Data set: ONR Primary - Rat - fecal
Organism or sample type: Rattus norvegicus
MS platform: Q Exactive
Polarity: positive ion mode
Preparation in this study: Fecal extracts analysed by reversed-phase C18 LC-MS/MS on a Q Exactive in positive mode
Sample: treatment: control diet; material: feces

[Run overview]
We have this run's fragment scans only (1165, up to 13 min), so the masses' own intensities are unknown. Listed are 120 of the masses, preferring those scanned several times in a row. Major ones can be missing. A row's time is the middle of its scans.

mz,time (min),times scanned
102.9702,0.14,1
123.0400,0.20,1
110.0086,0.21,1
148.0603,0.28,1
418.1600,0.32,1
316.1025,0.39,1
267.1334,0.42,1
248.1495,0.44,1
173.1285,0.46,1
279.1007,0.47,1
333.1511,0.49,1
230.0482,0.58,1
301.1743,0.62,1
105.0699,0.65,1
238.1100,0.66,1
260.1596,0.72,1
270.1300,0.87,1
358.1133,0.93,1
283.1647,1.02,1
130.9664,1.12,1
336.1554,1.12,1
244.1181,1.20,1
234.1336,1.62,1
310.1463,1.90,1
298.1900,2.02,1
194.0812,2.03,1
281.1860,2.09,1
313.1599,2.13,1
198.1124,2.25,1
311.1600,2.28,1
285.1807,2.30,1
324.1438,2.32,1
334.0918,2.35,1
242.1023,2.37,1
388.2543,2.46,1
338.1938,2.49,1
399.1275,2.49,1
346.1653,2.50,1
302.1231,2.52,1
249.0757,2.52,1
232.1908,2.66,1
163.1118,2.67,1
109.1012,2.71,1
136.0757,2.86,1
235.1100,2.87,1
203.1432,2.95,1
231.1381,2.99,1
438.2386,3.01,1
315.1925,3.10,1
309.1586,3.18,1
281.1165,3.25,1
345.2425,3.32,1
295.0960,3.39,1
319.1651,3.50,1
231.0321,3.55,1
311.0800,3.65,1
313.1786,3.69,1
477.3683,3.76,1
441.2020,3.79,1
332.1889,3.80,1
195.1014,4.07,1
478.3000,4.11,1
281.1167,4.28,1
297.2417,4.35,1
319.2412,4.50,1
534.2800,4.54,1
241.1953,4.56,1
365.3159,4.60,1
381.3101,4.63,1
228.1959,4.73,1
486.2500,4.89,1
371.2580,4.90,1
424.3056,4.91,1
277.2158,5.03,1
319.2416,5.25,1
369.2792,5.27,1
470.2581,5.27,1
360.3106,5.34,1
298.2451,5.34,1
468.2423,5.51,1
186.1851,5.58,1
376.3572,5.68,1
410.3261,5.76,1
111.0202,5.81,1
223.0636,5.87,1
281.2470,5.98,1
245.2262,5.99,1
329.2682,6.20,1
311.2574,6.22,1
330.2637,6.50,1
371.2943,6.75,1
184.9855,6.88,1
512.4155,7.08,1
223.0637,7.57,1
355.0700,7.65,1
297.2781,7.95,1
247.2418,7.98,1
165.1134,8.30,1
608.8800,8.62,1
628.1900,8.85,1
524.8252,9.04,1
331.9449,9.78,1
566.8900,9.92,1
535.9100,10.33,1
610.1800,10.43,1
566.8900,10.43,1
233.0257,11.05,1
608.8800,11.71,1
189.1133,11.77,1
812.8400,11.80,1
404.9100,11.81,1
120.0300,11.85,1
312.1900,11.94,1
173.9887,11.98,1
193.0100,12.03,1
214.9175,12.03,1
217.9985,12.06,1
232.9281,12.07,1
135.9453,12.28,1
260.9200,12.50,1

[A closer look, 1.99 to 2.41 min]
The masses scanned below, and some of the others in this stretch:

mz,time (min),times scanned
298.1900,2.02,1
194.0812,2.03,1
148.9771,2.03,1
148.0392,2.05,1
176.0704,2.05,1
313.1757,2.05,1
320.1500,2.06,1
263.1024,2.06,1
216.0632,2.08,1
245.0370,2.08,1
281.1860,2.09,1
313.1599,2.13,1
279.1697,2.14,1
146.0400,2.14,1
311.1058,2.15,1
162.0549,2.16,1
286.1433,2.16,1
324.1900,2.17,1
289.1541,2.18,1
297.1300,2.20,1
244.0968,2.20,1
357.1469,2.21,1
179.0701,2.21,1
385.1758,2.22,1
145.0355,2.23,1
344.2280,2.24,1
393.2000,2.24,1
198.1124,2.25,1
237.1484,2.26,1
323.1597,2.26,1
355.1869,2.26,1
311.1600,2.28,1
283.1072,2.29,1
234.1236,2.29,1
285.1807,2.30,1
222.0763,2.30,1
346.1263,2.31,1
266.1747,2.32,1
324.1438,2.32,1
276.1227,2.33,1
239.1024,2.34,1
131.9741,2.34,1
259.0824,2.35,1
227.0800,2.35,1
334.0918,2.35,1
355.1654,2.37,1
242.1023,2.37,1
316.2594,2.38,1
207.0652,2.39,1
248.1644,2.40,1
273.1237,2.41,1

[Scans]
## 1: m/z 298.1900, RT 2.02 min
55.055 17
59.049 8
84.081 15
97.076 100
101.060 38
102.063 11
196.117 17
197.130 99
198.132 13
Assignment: Low-mass fragments fit 97.076 C5H9N2+, 84.081 C5H10N+, 59.049 C3H7O+, 55.055 C4H7+. Formula: undetermined. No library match.

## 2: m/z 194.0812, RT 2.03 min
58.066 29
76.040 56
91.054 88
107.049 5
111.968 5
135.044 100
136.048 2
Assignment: Best structure, with high confidence: Phenylacetylglycine, O=C(O)CNC(=O)Cc1ccccc1 (C10H11NO3, [M+H]+). Confidence 0.91. Class: Carboxylic acids and derivatives.
Assigned peaks: 58.066 = C3H8N+ (C7H4O3 lost); 76.040 = C2H6NO2+ (C8H6O lost); 91.054 = C7H7+ benzyl/tropylium; 107.049 = C7H7O+ (C3H5NO2 lost); 135.044 = C8H7O2+ (C2H5NO lost)
Ranked candidates for C10H11NO3 [M+H]+: Phenylacetylglycine, O=C(O)CNC(=O)Cc1ccccc1 (0.91); something else (0.09)

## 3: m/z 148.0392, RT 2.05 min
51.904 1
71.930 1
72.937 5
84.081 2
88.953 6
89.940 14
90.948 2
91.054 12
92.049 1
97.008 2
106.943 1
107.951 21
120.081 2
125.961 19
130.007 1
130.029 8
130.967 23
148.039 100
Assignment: Likely formula C8H5NO2 ([M+H]+, ion C8H6NO2+).

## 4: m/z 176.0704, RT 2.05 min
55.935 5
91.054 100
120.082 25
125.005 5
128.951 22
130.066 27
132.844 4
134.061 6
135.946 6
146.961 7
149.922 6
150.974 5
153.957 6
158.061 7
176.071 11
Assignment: The ion is C10H10NO2+. Confidence 1.00.
Assigned peaks: 91.054 = C7H7+ (C3H3NO2 lost); 120.082 = C8H10N+ (C2O2 lost); 130.066 = C9H8N+ (CH2O2 lost); 134.061 = C8H8NO+ (C2H2O lost); 158.061 = C10H8NO+ (H2O lost); 176.071 = precursor

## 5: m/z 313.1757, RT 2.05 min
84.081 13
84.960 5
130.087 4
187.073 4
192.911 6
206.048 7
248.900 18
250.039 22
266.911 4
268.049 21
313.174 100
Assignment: Low-mass fragments fit 130.087 C6H12NO2+, 84.081 C5H10N+. Formula: undetermined. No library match.

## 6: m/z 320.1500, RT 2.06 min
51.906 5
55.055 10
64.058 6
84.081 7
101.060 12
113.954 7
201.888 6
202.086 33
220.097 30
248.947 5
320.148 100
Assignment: Low-mass fragments fit 101.060 C5H9O2+, 84.081 C5H10N+, 55.055 C4H7+. Tentative formulas, best first: C17H22NO5+ 0.31. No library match.

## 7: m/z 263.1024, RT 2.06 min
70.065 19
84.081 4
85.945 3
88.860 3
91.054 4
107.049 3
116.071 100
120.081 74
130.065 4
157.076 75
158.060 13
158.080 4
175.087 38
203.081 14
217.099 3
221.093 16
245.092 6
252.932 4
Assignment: Likely formula C13H14N2O4 ([M+H]+, ion C13H15N2O4+). Confidence 0.71.
Assigned peaks: 70.065 = C4H8N+ (C9H7NO4 lost); 84.081 = C5H10N+ (C8H5NO4 lost); 116.071 = C5H10NO2+ (C8H5NO2 lost); 120.081 = C8H10N+ (C5H5NO4 lost); 130.065 = C9H8N+ (C4H7NO4 lost); 157.076 = C10H9N2+ (C3H6O4 lost); 158.060 = C10H8NO+ (C3H7NO3 lost); 175.087 = C10H11N2O+ (C3H4O3 lost); 203.081 = C11H11N2O2+ (C2H4O2 lost); 221.093 = C11H13N2O3+ (C2H2O lost); 245.092 = C13H13N2O3+ (H2O lost)
Ranked candidates for C13H14N2O4 [M+H]+: CC(=O)N1C(C(=O)O)CC2(O)c3ccccc3NC12 (0.16); something else (0.84)

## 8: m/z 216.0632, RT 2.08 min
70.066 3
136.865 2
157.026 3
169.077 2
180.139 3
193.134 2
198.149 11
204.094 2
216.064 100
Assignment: Appears at about the same time as scan 2, and the two masses fit one molecule, C10H11NO3, as [M+H]+ there and [M+Na]+ here. So this ion is probably C10H11NNaO3+.

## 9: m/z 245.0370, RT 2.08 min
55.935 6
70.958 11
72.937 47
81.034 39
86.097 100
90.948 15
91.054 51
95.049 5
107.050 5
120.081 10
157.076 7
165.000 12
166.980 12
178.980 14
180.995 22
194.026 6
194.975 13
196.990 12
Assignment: Low-mass fragments fit 157.076 C10H9N2+, 107.050 C7H7O+, 91.054 C7H7+, 81.034 C5H5O+. Formula: undetermined. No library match.

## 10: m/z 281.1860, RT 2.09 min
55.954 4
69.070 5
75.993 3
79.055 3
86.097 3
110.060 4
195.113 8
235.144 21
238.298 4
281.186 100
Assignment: Likely formula C15H24N2O3 ([M+H]+, ion C15H25N2O3+). Confidence 0.84.
Assigned peaks: 69.070 = C5H9+; 79.055 = C6H7+; 86.097 = C5H12N+ (C10H13NO3 lost); 110.060 = C6H8NO+ (C9H17NO2 lost); 195.113 = C10H15N2O2+ (C5H10O lost); 235.144 = C13H19N2O2+ (C2H6O lost); 281.186 = precursor
Ranked candidates for C15H24N2O3 [M+H]+: CCOCC(C)Nc1cc(C(=O)O)cc(C(C)(C)C)n1 (0.11); CCOC(C)CNc1cc(C(=O)O)cc(C(C)(C)C)n1 (0.04); something else (0.85)

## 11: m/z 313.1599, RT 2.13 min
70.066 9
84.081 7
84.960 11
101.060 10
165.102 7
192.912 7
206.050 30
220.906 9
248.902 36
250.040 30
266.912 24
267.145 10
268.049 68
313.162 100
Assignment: Low-mass fragments fit 101.060 C5H9O2+, 84.081 C5H10N+, 70.066 C4H8N+. Formula: undetermined. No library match.

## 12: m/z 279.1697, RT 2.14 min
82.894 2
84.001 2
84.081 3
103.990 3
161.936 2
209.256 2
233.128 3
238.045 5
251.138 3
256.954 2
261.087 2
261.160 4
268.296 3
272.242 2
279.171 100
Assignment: Tentative composition C15H23N2O3+. This scan alone may not settle the call.

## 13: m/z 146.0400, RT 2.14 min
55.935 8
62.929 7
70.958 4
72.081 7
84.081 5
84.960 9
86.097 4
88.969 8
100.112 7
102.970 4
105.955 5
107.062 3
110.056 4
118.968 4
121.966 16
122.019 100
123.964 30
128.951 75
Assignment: Formula: undetermined. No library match.

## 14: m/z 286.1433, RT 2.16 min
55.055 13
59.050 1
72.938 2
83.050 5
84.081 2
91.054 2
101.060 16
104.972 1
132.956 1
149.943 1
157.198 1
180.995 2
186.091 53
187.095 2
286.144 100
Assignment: The ion is C17H20NO3+. Confidence 1.00.
Assigned peaks: 55.055 = C4H7+; 83.050 = C5H7O+; 91.054 = C7H7+ (C10H13NO3 lost); 101.060 = C5H9O2+ (C12H11NO lost); 186.091 = C12H12NO+ (C5H8O2 lost); 286.144 = precursor

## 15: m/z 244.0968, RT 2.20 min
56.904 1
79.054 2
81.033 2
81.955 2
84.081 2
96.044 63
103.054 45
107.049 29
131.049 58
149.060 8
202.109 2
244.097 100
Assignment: The ion is C14H14NO3+. Confidence 0.94. Class: Phenylpropanoic acids.
Assigned peaks: 96.044 = C5H6NO+ (C9H8O2 lost); 103.054 = C8H7+ (C6H7NO3 lost); 107.049 = C7H7O+ (C7H7NO2 lost); 131.049 = C9H7O+ (C5H7NO2 lost); 149.060 = C9H9O2+ (C5H5NO lost); 244.097 = precursor

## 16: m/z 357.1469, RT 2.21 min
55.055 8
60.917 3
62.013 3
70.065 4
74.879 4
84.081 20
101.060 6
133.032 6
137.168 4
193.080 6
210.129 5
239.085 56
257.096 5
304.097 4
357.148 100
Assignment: Low-mass fragments fit 101.060 C5H9O2+, 84.081 C5H10N+, 70.065 C4H8N+, 55.055 C4H7+. Tentative formulas, best first: C16H25N2O5S+ 0.21. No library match.

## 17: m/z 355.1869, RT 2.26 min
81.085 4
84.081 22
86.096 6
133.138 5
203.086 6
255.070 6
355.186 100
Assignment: Low-mass fragments fit 86.096 C5H12N+, 84.081 C5H10N+. Formula: undetermined. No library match.

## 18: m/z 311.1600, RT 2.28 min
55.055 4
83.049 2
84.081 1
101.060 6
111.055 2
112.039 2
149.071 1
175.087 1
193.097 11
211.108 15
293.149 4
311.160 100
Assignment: Tentative composition C15H23N2O5+. Confidence 0.68.
Assigned peaks: 55.055 = C4H7+; 83.049 = C5H7O+; 84.081 = C5H10N+; 101.060 = C5H9O2+; 111.055 = C5H7N2O+; 112.039 = C5H6NO2+ (C10H17NO3 lost); 149.071 = C8H9N2O+ (C7H14O4 lost); 175.087 = C10H11N2O+ (C5H12O4 lost); 193.097 = C10H13N2O2+ (C5H10O3 lost); 211.108 = C10H15N2O3+ (C5H8O2 lost); 293.149 = C15H21N2O4+ (H2O lost); 311.160 = precursor
Ranked candidates for C15H22N2O5 [M+H]+: 5-[[3-(4-carboxybutoxy)-2-pyridinyl]amino]pentanoic acid, O=C(O)CCCCNc1ncccc1OCCCCC(=O)O (0.31); O=C(O)CCCCN(CCCCC(=O)O)c1ncccc1O (in silico) (0.03); something else (0.66)

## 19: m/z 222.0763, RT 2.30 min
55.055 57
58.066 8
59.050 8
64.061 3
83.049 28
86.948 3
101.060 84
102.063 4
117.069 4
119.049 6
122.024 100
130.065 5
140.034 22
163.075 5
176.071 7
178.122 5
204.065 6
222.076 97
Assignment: The ion is C11H12NO4+. Another ion of the same compound would help confirm this. Confidence 0.91.
Assigned peaks: 55.055 = C4H7+ (C7H5NO4 lost); 58.066 = C3H8N+ (C8H4O4 lost); 59.050 = C3H7O+ (C8H5NO3 lost); 83.049 = C5H7O+ (C6H5NO3 lost); 101.060 = C5H9O2+ (C6H3NO2 lost); 119.049 = C8H7O+ (C3H5NO3 lost); 122.024 = C6H4NO2+ (C5H8O2 lost); 130.065 = C9H8N+ (C2H4O4 lost); 140.034 = C6H6NO3+ (C5H6O lost); 163.075 = C10H11O2+ (CHNO2 lost); 176.071 = C10H10NO2+ (CH2O2 lost); 204.065 = C11H10NO3+ (H2O lost); 222.076 = precursor

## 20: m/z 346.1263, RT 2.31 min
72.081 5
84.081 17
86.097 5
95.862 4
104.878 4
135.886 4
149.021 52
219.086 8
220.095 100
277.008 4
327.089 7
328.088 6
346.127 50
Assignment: Tentative composition C16H21NNaO6+. Another ion of the same compound would help confirm this. Confidence 0.60.
Assigned peaks: 72.081 = C4H10N+; 84.081 = C5H10N+; 86.097 = C5H12N+; 149.021 = C6H6NaO3+ (C10H15NO3 lost); 219.086 = C9H15O6+ (C7H6NNa lost); 220.095 = C10H15NNaO3+ (C6H6O3 lost); 346.127 = precursor

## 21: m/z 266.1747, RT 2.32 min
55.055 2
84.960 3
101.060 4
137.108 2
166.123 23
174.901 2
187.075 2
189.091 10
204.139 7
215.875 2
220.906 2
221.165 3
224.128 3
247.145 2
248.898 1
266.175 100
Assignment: The ion is C15H24NO3+. Confidence 0.99.
Assigned peaks: 55.055 = C4H7+; 101.060 = C5H9O2+ (C10H15NO lost); 166.123 = C10H16NO+ (C5H8O2 lost); 189.091 = C12H13O2+; 204.139 = C13H18NO+ (C2H6O2 lost); 224.128 = C12H18NO3+ (C3H6 lost); 266.175 = precursor

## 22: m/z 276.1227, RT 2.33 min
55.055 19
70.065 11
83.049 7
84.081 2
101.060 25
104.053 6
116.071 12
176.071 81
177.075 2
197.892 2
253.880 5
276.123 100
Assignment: The ion is C15H18NO4+. Confidence 0.99.
Assigned peaks: 55.055 = C4H7+; 70.065 = C4H8N+; 83.049 = C5H7O+ (C10H11NO3 lost); 101.060 = C5H9O2+ (C10H9NO2 lost); 116.071 = C5H10NO2+ (C10H8O2 lost); 176.071 = C10H10NO2+ (C5H8O2 lost); 276.123 = precursor

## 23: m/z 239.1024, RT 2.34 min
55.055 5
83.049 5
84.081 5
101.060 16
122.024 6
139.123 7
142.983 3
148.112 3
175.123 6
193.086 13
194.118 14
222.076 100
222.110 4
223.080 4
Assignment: The ion is C11H15N2O4+. Confidence 0.97.
Assigned peaks: 55.055 = C4H7+ (C7H8N2O4 lost); 83.049 = C5H7O+ (C6H8N2O3 lost); 84.081 = C5H10N+ (C6H5NO4 lost); 101.060 = C5H9O2+ (C6H6N2O2 lost); 122.024 = C6H4NO2+ (C5H11NO2 lost); 139.123 = C8H15N2+ (C3O4 lost); 222.076 = C11H12NO4+ (NH3 lost)

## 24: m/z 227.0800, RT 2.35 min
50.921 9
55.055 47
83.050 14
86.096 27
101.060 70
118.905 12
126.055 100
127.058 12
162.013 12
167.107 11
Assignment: Low-mass fragments fit 126.055 C6H8NO2+, 101.060 C5H9O2+, 86.096 C5H12N+, 83.050 C5H7O+, 55.055 C4H7+. Formula: undetermined. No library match.

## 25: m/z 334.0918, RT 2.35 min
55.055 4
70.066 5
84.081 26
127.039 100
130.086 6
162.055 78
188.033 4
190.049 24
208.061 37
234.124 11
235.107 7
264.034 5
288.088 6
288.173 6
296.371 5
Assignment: Level 4: C16H15NO7 | [M+H]+.
Assigned peaks: 70.066 = C4H8N+; 84.081 = C5H10N+; 127.039 = C6H7O3+; 162.055 = C9H8NO2+ (C7H8O5 lost); 190.049 = C10H8NO3+ (C6H8O4 lost); 208.061 = C10H10NO4+ (C6H6O3 lost)

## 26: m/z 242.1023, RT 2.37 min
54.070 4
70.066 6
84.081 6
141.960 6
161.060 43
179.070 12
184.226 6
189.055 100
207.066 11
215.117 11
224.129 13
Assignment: The ion is C11H16NO5+. Confidence 1.00.
Assigned peaks: 161.060 = C10H9O2+; 179.070 = C10H11O3+ (CH5NO2 lost); 189.055 = C11H9O3+ (2 H2O + NH3 lost); 207.066 = C11H11O4+ (H2O + NH3 lost)

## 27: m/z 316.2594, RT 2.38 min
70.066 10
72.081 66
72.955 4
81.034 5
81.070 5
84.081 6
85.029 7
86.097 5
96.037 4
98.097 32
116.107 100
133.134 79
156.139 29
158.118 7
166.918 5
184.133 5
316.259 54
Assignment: Likely formula C16H33N3O3 ([M+H]+, ion C16H34N3O3+). Confidence 0.86.
Assigned peaks: 70.066 = C4H8N+; 72.081 = C4H10N+; 81.034 = C5H5O+; 81.070 = C6H9+; 84.081 = C5H10N+; 85.029 = C4H5O2+; 86.097 = C5H12N+; 98.097 = C6H12N+; 116.107 = C6H14NO+; 133.134 = C6H17N2O+ (C10H17NO2 lost); 156.139 = C9H18NO+ (C7H16N2O2 lost); 158.118 = C8H16NO2+ (C8H18N2O lost); 184.133 = C10H18NO2+ (C6H16N2O lost); 316.259 = precursor

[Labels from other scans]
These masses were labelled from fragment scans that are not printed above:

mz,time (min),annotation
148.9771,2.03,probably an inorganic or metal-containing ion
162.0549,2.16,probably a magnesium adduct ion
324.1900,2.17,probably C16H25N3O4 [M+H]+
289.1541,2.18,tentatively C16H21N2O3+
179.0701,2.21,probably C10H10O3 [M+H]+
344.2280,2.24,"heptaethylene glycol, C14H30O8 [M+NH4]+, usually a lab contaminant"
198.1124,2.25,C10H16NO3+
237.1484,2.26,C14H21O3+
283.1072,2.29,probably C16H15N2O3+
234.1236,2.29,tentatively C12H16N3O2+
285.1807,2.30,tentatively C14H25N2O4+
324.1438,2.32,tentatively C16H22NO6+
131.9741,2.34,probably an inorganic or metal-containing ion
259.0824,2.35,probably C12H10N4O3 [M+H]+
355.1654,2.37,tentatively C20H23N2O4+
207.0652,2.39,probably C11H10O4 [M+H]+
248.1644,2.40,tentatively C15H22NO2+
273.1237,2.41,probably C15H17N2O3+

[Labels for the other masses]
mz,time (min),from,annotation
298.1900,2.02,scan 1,unlabelled
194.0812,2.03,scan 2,"Phenylacetylglycine, C10H11NO3 [M+H]+"
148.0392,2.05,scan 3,probably C8H5NO2 [M+H]+
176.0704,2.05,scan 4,C10H10NO2+
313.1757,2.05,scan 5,unlabelled
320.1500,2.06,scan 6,unlabelled
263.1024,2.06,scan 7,probably C13H14N2O4 [M+H]+
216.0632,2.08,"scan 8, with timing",probably [M+Na]+ of the molecule that gives 194.0812 (Phenylacetylglycine)
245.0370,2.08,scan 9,unlabelled
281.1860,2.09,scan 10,probably C15H24N2O3 [M+H]+
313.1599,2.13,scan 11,unlabelled
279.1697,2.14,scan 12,tentatively C15H23N2O3+
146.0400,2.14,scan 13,unlabelled
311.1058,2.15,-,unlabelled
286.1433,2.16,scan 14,C17H20NO3+
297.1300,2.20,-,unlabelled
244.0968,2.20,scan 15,C14H14NO3+
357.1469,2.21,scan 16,unlabelled
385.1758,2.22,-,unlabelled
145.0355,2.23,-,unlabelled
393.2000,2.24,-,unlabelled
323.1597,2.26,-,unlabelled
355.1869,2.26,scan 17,unlabelled
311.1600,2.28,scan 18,tentatively C15H23N2O5+
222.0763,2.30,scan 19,probably C11H12NO4+
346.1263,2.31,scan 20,tentatively C16H21NNaO6+
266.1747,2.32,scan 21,C15H24NO3+
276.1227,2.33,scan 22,C15H18NO4+
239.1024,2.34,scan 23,C11H15N2O4+
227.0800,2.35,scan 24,unlabelled
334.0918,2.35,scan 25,probably C16H15NO7 [M+H]+
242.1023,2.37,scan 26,C11H16NO5+
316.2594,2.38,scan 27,probably C16H33N3O3 [M+H]+

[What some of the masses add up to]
- At 2.03 min, 2 masses probably come from one molecule, Phenylacetylglycine (C10H11NO3): 194.0812 [M+H]+ and 216.0632 [M+Na]+.